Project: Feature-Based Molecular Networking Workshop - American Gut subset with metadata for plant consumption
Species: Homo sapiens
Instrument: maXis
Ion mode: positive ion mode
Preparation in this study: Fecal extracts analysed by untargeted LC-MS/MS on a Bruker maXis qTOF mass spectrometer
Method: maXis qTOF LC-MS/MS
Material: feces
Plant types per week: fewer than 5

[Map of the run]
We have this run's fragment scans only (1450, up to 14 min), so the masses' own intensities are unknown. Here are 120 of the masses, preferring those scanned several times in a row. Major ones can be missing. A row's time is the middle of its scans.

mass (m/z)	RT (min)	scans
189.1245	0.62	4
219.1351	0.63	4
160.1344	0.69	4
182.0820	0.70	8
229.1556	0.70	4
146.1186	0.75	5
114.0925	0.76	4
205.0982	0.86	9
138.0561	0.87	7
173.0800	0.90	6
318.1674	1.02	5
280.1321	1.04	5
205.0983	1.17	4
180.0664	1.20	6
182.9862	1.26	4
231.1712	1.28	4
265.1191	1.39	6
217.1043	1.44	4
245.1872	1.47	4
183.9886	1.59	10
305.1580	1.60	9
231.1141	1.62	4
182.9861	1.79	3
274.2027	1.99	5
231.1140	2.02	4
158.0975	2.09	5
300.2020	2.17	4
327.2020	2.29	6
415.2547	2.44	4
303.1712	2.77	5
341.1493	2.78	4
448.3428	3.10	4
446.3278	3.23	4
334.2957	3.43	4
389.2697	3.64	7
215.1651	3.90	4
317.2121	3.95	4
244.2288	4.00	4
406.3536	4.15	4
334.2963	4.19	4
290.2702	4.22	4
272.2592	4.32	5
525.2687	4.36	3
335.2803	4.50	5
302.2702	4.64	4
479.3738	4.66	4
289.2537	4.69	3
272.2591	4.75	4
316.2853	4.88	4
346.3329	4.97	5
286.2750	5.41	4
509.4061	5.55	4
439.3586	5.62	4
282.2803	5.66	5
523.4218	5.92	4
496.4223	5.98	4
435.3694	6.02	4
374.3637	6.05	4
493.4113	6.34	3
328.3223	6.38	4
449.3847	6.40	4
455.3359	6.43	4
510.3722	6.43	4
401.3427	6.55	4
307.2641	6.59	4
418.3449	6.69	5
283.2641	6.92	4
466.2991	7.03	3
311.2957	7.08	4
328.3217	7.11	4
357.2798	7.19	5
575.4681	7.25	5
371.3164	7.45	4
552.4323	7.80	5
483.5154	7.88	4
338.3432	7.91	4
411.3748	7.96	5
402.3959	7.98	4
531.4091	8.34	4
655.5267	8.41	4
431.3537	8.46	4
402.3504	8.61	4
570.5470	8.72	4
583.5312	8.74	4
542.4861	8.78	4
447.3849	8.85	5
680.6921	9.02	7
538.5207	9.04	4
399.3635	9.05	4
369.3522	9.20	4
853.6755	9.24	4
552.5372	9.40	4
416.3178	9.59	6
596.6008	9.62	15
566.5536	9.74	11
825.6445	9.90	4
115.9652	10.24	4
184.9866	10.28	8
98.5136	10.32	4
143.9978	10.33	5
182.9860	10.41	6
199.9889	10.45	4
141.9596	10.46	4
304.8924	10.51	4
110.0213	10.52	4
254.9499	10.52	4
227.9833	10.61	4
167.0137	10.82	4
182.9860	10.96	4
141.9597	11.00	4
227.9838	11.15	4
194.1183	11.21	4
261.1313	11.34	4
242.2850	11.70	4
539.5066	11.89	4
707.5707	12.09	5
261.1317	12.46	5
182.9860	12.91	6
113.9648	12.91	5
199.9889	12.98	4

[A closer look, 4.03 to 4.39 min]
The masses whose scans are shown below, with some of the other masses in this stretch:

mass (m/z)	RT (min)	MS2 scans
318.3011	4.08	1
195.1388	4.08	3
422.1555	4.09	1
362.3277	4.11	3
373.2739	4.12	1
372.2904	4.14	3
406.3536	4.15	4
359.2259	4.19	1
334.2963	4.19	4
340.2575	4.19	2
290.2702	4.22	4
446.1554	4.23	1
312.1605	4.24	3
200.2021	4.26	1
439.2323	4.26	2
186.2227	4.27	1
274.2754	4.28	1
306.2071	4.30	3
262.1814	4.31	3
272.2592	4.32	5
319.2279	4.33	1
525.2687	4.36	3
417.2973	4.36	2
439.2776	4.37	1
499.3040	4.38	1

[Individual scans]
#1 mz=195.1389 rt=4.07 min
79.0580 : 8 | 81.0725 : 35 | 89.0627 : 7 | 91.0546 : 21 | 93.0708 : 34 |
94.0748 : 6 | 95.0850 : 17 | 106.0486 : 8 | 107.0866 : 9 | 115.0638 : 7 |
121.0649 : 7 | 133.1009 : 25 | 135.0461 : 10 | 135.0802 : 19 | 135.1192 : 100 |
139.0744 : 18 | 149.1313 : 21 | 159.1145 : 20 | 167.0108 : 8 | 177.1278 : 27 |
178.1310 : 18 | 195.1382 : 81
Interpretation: Ion formula C12H19O2+; adduct and structure open. This scan alone may not settle the call.

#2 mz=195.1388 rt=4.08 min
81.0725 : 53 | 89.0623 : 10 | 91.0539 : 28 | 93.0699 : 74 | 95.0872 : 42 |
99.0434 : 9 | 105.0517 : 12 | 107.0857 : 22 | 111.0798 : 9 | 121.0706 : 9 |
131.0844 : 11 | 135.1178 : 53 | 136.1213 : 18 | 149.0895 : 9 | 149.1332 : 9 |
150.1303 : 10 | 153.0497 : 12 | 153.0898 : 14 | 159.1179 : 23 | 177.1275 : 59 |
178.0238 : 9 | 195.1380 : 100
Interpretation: Likely formula C12H18O2 ([M+H]+, ion C12H19O2+). This scan alone may not settle the call.
Structure candidates for C12H18O2 [M+H]+, most likely first:
C=C(C)C1CC=C(C)C(OC(C)=O)C1, p=0.25
none of these, p=0.75
Peak assignments:
195.1380 precursor
177.1275 C12H17O+ loss of H2O
159.1179 C12H15+ loss of 2 H2O
149.1332 C11H17+ loss of CH2O2
135.1178 C10H15+ loss of C2H4O2
107.0857 C8H11+ loss of C4H8O2
93.0699 C7H9+
91.0539 C7H7+

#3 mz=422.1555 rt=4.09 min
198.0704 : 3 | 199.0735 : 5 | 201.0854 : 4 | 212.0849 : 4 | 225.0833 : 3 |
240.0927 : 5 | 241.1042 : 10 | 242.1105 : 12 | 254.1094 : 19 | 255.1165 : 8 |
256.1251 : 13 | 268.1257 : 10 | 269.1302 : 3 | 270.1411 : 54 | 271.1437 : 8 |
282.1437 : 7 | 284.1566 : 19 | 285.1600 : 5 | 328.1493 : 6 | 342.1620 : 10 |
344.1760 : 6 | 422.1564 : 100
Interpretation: Tentatively CC(C)c1nc(N(C)S(C)(=O)=O)nc(-c2ccc(F)cc2)c1C=CC1OCCO1 or a related isomer (C20H24FN3O4S, [M+H]+).
Peak assignments:
422.1564 precursor
344.1760 C19H24N2O4+•
342.1620 C19H21FN3O2+ loss of CH4O2S
284.1566 C17H19FN3+
270.1411 C16H17FN3+
268.1257 C16H15FN3+
256.1251 C15H15FN3+
254.1094 C15H13FN3+
242.1105 C14H13FN3+
225.0833 C14H10FN2+
212.0849 C9H11FN3O2+
199.0735 C8H11N2O4+
198.0704 C8H12N3OS+

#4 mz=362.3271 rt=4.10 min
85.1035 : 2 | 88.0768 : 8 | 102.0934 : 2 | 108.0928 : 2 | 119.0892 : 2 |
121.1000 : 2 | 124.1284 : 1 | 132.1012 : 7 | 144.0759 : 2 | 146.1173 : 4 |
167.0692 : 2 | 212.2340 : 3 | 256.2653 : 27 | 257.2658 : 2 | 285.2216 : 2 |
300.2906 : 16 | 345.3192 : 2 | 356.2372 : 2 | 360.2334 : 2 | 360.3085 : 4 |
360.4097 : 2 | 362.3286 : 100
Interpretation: Tentative composition C20H44NO4+.
Peak assignments:
362.3286 precursor
300.2906 C18H38NO2+ loss of C2H6O2
256.2653 C16H34NO+
88.0768 C4H10NO+

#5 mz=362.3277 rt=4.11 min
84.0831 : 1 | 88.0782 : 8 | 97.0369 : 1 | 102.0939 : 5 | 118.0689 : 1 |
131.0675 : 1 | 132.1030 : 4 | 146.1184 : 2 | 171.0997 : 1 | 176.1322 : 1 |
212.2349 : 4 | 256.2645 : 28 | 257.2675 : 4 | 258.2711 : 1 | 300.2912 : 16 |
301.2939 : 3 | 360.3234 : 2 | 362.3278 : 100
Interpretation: Likely formula C20H43NO4 ([M+H]+, ion C20H44NO4+). This scan alone may not settle the call.
Structure candidates for C20H43NO4 [M+H]+, most likely first:
CCCCCCCCCCCCN(CCO)CCOCCOCCO (in silico), p=0.14
CCCCCCCCCCCCN(CCOCCO)CCOCCO, p=0.05
none of these, p=0.81
Peak assignments:
362.3278 precursor
300.2912 C18H38NO2+ loss of C2H6O2
256.2645 C16H34NO+
146.1184 C7H16NO2+
132.1030 C6H14NO2+

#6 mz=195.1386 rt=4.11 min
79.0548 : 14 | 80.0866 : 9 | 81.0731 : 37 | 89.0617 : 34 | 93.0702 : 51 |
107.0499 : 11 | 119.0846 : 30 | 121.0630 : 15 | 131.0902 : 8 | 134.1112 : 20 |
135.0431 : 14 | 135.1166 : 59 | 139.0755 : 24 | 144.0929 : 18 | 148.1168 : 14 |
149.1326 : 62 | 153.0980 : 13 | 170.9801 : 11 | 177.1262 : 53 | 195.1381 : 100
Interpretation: Likely formula C12H18O2 ([M+H]+, ion C12H19O2+).

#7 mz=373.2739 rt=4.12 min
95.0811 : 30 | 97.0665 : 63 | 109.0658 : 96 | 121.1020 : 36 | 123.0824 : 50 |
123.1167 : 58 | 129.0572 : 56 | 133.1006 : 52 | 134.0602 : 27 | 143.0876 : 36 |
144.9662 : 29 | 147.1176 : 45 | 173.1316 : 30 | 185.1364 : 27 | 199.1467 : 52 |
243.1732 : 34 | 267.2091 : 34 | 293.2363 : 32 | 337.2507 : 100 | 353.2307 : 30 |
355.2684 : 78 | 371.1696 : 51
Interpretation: Tentative composition C24H37O3+.

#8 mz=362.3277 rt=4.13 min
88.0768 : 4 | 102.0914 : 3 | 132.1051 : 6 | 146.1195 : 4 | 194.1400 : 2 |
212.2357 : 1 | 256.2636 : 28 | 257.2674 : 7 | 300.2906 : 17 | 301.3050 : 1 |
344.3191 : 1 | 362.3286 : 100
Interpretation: Likely formula C20H43NO4 ([M+H]+, ion C20H44NO4+).
Structure candidates for C20H43NO4 [M+H]+, most likely first:
CCCCCCCCCCCCN(CCO)CCOCCOCCO (in silico), p=0.15
CCCCCCCCCCCCN(CCOCCO)CCOCCO, p=0.06
none of these, p=0.79
Peak assignments:
362.3286 precursor
344.3191 C20H42NO3+ loss of H2O
300.2906 C18H38NO2+ loss of C2H6O2
256.2636 C16H34NO+
194.1400 C8H20NO4+
102.0914 C5H12NO+
88.0768 C4H10NO+

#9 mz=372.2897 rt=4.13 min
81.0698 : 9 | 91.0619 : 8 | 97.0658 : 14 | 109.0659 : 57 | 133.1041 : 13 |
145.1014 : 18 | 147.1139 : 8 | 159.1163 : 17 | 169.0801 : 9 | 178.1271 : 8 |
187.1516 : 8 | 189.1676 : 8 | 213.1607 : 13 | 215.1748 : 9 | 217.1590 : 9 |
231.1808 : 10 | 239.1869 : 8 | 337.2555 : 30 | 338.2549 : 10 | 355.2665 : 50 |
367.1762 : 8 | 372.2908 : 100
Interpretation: Tentative composition C24H38NO2+.

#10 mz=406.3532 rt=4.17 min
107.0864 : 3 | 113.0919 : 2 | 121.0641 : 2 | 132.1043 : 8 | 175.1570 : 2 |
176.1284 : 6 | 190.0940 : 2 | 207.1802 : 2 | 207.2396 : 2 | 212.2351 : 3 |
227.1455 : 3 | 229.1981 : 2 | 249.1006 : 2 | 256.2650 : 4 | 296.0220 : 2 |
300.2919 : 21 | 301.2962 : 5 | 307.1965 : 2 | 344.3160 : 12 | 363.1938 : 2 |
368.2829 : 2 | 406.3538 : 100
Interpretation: Tentative composition C22H48NO5+.
Structure candidates for C22H47NO5 [M+H]+, most likely first:
CCCCCCCCCCCCN(CCOCCO)CCOCCOCCO, p=0.31
2-amino-12,16-dimethylicosane-3,5,10,14,15-pentol, CCCCC(C)C(O)C(O)CC(C)CC(O)CCCCC(O)CC(O)C(C)N, p=0.03
none of these, p=0.66
Peak assignments:
406.3538 precursor
344.3160 C20H42NO3+ loss of C2H6O2
300.2919 C18H38NO2+
256.2650 C16H34NO+
176.1284 C8H18NO3+
107.0864 C8H11+

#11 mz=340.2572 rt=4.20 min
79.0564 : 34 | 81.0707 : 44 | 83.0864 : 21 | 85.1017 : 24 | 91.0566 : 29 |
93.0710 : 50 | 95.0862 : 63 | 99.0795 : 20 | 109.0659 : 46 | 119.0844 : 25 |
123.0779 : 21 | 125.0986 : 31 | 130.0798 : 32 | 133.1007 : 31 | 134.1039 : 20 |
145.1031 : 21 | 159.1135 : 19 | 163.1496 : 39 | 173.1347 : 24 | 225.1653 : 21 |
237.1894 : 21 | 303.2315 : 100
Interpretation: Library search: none. Formula: undetermined. Small ions: 109.0659 C7H9O+, 95.0862 C7H11+, 93.0710 C7H9+, 85.1017 C6H13+, 83.0864 C6H11+, 81.0707 C6H9+.

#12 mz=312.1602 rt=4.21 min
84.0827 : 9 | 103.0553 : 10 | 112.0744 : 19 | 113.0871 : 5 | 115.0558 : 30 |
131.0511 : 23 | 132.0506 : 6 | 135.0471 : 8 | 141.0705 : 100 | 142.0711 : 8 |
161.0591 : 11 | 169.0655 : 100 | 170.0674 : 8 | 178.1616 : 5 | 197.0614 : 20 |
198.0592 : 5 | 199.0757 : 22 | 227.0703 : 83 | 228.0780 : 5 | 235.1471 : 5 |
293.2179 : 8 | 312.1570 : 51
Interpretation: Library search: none. Formula candidates: C19H22NO3+, score 0.88. If C19H22NO3+: fragment formulas: 227.0703 C14H11O3+, 199.0757 C13H11O2+, 197.0614 C13H9O2+, 169.0655 C12H9O+, 141.0705 C11H9+, 115.0558 C9H7+, 103.0553 C8H7+.

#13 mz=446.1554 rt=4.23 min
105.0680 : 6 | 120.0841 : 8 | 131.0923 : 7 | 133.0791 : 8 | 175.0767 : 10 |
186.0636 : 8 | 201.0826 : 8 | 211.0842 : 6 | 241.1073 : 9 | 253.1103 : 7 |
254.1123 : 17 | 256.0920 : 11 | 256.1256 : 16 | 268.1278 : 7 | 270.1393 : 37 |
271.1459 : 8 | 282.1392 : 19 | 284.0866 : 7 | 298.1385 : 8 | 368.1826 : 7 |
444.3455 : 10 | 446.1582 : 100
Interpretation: Tentative composition C22H25FN3O4S+.
Structure candidates, most likely first:
Rosuvastatin lactone, CC(C)c1nc(N(C)S(C)(=O)=O)nc(-c2ccc(F)cc2)c1C=CC1CC(O)CC(=O)O1 as [M+H-H2O]+, p=0.07
CC(C)c1nc(N(C)S(C)(=O)=O)nc2c1CC(C1CC=CC(=O)O1)c1cc(F)ccc1-2 as [M+H]+, p=0.06
CC(C)c1nc(N(C)S(C)(=O)=O)nc(-c2ccc(F)cc2)c1C=CC1C=CCC(=O)O1 as [M+H]+ (in silico), p=0.05
CC(C)c1nc(N(C)S(C)(=O)=O)nc(-c2ccc(F)cc2)c1C=CC1CC=CC(=O)O1 as [M+H]+, p=0.04
none of these, p=0.78
Peak assignments:
446.1582 precursor
256.1256 C15H15FN3+
254.1123 C12H17FN3S+
201.0826 C12H10FN2+
120.0841 C5H14NS+

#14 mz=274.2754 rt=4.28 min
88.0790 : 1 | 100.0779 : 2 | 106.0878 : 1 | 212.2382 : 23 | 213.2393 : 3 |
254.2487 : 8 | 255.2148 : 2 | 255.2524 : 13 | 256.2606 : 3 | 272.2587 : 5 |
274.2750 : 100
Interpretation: Likely formula C16H35NO2 ([M+H]+, ion C16H36NO2+).

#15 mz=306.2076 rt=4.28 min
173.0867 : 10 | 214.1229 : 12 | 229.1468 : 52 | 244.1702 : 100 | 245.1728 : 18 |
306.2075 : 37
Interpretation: Likely formula C18H27NO3 ([M+H]+, ion C18H28NO3+).
Peak assignments:
306.2075 precursor
244.1702 C16H22NO+ loss of C2H6O2
229.1468 C15H19NO+•

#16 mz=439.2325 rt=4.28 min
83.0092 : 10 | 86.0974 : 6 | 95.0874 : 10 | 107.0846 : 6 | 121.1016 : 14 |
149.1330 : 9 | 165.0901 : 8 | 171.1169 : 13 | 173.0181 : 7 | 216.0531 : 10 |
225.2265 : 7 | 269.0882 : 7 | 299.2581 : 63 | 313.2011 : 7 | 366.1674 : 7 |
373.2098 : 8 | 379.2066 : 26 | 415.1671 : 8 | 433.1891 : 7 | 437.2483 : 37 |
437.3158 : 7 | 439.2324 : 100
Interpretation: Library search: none. Formula: undetermined. Small ions: 149.1330 C11H17+, 121.1016 C9H13+, 86.0974 C5H12N+.

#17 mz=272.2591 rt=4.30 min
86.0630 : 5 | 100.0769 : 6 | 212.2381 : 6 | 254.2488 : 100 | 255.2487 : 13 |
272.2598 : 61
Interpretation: Likely formula C16H33NO2 ([M+H]+, ion C16H34NO2+).
Structure candidates for C16H33NO2 [M+H]+, most likely first:
CCCCCCCCCCCCN1CCOC(O)C1 (in silico), p=0.11
none of these, p=0.89
Peak assignments:
272.2598 precursor
254.2488 C16H32NO+ loss of H2O
212.2381 C14H30N+ loss of C2H4O2
100.0769 C5H10NO+

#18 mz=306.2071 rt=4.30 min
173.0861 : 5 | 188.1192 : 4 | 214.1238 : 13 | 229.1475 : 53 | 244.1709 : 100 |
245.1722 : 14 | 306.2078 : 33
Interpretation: Likely formula C18H27NO3 ([M+H]+, ion C18H28NO3+).
Peak assignments:
306.2078 precursor
244.1709 C16H22NO+ loss of C2H6O2
229.1475 C15H19NO+•

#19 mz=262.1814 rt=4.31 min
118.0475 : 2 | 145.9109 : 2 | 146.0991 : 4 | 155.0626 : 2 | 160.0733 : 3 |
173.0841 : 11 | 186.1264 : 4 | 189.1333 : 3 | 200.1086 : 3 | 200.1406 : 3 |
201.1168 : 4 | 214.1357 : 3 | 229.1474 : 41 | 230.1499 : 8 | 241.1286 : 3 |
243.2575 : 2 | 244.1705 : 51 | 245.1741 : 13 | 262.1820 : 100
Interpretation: Ion formula C16H24NO2+; adduct and structure open. This scan alone may not settle the call.
Peak assignments:
262.1820 precursor
244.1705 C16H22NO+ loss of H2O
229.1474 C15H19NO+•
200.1086 C13H14NO+
173.0841 C11H11NO+•

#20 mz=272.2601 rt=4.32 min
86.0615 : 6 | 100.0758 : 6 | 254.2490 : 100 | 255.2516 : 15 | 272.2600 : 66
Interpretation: Likely formula C16H33NO2 ([M+H]+, ion C16H34NO2+).
Structure candidates for C16H33NO2 [M+H]+, most likely first:
CCCCCCCCCCCCN1CCOC(O)C1 (in silico), p=0.11
none of these, p=0.89
Peak assignments:
272.2600 precursor
254.2490 C16H32NO+ loss of H2O
100.0758 C5H10NO+
86.0615 C4H8NO+

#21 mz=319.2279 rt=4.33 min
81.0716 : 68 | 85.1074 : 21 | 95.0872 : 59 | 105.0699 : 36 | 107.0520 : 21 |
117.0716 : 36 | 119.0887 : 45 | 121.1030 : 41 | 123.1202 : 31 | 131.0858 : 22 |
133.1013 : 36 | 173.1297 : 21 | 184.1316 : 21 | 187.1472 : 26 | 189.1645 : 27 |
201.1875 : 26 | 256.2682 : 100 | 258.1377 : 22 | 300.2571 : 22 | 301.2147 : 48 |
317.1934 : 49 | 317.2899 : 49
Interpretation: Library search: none. Formula: undetermined. Small ions: 133.1013 C10H13+, 131.0858 C10H11+, 105.0699 C8H9+.

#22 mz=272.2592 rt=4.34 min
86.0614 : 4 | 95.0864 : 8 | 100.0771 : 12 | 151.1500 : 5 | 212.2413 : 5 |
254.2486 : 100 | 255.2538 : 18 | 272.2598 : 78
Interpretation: Ion formula C16H34NO2+; adduct and structure open. This scan alone may not settle the call.
Structure candidates for C16H33NO2 [M+H]+, most likely first:
N-dodecyl-N-(2-hydroxyethyl)acetamide, CCCCCCCCCCCCN(CCO)C(C)=O, p=0.18
none of these, p=0.82
Peak assignments:
272.2598 precursor
254.2486 C16H32NO+ loss of H2O
100.0771 C5H10NO+
95.0864 C7H11+
86.0614 C4H8NO+

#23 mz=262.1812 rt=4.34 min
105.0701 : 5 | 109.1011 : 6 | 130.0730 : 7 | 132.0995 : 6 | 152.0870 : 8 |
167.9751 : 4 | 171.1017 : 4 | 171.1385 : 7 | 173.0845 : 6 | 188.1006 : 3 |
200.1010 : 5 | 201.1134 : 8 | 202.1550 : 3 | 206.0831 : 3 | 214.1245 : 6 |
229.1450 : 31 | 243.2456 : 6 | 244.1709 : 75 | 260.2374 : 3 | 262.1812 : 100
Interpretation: Ion formula C16H24NO2+; adduct and structure open.
Peak assignments:
262.1812 precursor
244.1709 C16H22NO+ loss of H2O
214.1245 C14H16NO+
171.1385 C10H19O2+ loss of C6H5N
109.1011 C8H13+
105.0701 C8H9+

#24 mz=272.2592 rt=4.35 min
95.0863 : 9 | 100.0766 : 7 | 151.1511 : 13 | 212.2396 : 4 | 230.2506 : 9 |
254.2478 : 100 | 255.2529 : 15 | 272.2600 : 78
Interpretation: Likely formula C16H33NO2 ([M+H]+, ion C16H34NO2+). This scan alone may not settle the call.
Structure candidates for C16H33NO2 [M+H]+, most likely first:
N-dodecyl-N-(2-hydroxyethyl)acetamide, CCCCCCCCCCCCN(CCO)C(C)=O, p=0.18
none of these, p=0.82
Peak assignments:
272.2600 precursor
254.2478 C16H32NO+ loss of H2O
212.2396 C14H30N+ loss of C2H4O2
100.0766 C5H10NO+
95.0863 C7H11+

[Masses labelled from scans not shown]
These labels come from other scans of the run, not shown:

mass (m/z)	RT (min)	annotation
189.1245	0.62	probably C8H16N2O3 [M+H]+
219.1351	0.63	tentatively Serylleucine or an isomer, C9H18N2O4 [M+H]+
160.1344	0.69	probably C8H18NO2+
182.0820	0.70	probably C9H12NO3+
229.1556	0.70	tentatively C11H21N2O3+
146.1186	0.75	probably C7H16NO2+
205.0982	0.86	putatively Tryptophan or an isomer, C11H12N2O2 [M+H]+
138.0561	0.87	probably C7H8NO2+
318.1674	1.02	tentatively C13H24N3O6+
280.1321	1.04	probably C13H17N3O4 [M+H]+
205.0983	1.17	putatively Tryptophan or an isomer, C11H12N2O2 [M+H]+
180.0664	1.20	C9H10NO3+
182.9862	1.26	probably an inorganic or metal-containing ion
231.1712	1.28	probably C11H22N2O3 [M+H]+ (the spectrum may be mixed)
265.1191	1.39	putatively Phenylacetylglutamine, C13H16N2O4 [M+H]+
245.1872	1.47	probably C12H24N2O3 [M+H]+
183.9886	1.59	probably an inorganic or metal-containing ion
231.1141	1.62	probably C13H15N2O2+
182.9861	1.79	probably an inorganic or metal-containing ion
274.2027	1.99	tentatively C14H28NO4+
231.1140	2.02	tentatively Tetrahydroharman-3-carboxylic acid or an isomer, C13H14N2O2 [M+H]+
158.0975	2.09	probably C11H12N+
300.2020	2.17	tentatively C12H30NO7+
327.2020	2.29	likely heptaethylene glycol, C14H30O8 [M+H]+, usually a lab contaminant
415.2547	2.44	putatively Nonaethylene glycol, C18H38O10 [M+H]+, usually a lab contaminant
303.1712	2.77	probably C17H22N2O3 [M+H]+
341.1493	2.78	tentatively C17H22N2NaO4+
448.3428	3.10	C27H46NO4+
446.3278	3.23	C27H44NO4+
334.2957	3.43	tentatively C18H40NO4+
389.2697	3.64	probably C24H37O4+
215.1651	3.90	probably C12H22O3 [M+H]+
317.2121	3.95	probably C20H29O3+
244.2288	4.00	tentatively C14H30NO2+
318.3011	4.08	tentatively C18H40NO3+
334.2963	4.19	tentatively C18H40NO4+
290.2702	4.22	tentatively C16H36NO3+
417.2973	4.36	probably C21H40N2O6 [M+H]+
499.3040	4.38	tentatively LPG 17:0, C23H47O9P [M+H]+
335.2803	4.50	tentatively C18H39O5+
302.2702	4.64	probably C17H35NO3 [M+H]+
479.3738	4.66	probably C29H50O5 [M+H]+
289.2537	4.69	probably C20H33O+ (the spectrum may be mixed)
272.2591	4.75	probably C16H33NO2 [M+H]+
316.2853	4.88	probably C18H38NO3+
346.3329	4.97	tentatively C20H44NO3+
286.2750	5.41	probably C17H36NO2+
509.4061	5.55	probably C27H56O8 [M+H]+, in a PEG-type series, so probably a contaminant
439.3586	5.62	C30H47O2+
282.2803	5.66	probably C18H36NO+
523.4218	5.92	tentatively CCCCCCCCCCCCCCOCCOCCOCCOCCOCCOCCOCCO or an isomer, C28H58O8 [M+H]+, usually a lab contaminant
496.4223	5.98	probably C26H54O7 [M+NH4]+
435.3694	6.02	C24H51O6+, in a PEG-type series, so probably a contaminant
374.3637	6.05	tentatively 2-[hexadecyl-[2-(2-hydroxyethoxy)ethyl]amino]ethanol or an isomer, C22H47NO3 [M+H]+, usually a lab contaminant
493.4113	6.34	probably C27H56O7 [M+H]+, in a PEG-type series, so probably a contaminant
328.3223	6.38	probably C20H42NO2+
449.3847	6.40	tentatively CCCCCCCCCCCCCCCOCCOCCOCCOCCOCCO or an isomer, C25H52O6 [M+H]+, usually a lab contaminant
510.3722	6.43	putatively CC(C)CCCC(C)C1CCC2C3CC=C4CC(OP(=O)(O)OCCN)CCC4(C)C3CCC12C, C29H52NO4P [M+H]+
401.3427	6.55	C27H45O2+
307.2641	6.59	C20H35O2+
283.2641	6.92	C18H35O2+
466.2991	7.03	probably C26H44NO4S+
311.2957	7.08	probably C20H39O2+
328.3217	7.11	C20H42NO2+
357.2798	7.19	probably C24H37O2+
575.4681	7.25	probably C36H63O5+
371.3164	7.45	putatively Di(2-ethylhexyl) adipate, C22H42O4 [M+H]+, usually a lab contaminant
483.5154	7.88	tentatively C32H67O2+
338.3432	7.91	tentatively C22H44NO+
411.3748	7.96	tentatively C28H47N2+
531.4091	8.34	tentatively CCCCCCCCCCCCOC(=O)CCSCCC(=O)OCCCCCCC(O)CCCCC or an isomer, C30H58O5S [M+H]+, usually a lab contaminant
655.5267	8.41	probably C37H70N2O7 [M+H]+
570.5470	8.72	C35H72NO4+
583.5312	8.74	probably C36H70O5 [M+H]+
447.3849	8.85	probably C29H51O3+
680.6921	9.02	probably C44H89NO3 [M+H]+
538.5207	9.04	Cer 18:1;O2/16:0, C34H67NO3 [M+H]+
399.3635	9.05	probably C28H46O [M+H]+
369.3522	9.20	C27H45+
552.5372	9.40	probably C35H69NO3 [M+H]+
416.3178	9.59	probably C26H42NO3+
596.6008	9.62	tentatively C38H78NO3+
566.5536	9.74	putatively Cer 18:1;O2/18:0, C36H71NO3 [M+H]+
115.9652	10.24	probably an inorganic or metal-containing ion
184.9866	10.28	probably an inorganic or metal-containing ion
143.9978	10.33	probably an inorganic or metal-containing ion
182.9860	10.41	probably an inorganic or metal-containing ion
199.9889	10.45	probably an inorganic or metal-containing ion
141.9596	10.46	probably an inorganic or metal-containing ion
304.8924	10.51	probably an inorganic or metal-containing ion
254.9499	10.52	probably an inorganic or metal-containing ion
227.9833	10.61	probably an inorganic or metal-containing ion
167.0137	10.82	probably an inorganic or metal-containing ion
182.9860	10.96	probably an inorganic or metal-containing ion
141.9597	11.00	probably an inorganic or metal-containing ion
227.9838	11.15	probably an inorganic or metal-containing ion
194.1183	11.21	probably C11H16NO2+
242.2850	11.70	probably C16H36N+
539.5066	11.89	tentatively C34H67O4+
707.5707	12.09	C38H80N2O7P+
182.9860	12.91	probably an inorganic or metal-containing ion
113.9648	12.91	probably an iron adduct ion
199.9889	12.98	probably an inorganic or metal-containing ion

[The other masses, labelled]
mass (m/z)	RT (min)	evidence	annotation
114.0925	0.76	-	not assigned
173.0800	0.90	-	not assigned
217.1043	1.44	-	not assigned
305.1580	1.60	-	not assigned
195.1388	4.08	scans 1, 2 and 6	probably C12H18O2 [M+H]+
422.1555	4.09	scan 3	tentatively CC(C)c1nc(N(C)S(C)(=O)=O)nc(-c2ccc(F)cc2)c1C=CC1OCCO1 or an isomer, C20H24FN3O4S [M+H]+
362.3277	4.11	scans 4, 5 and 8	probably C20H43NO4 [M+H]+
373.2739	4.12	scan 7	tentatively C24H37O3+
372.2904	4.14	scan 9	tentatively C24H38NO2+
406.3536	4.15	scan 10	tentatively C22H48NO5+
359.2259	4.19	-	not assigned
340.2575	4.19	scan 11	not assigned
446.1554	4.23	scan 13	tentatively C22H25FN3O4S+
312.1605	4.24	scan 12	not assigned
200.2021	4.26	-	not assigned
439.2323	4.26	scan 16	not assigned
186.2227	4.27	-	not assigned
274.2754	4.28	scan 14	probably C16H35NO2 [M+H]+
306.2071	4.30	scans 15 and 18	probably C18H27NO3 [M+H]+
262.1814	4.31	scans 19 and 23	probably C16H24NO2+
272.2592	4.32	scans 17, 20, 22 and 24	probably C16H33NO2 [M+H]+
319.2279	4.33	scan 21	not assigned
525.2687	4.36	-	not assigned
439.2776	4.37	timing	probably [M+Na]+ of the molecule that gives 417.2973 (C21H40N2O6)
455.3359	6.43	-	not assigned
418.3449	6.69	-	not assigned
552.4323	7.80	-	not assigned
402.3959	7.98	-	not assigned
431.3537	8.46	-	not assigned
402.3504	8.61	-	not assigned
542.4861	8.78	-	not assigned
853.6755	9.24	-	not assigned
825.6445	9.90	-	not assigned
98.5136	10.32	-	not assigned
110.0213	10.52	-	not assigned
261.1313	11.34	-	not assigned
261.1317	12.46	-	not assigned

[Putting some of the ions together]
- At 4.36 min, 2 masses probably come from one molecule, C21H40N2O6: 417.2973 [M+H]+ and 439.2776 [M+Na]+.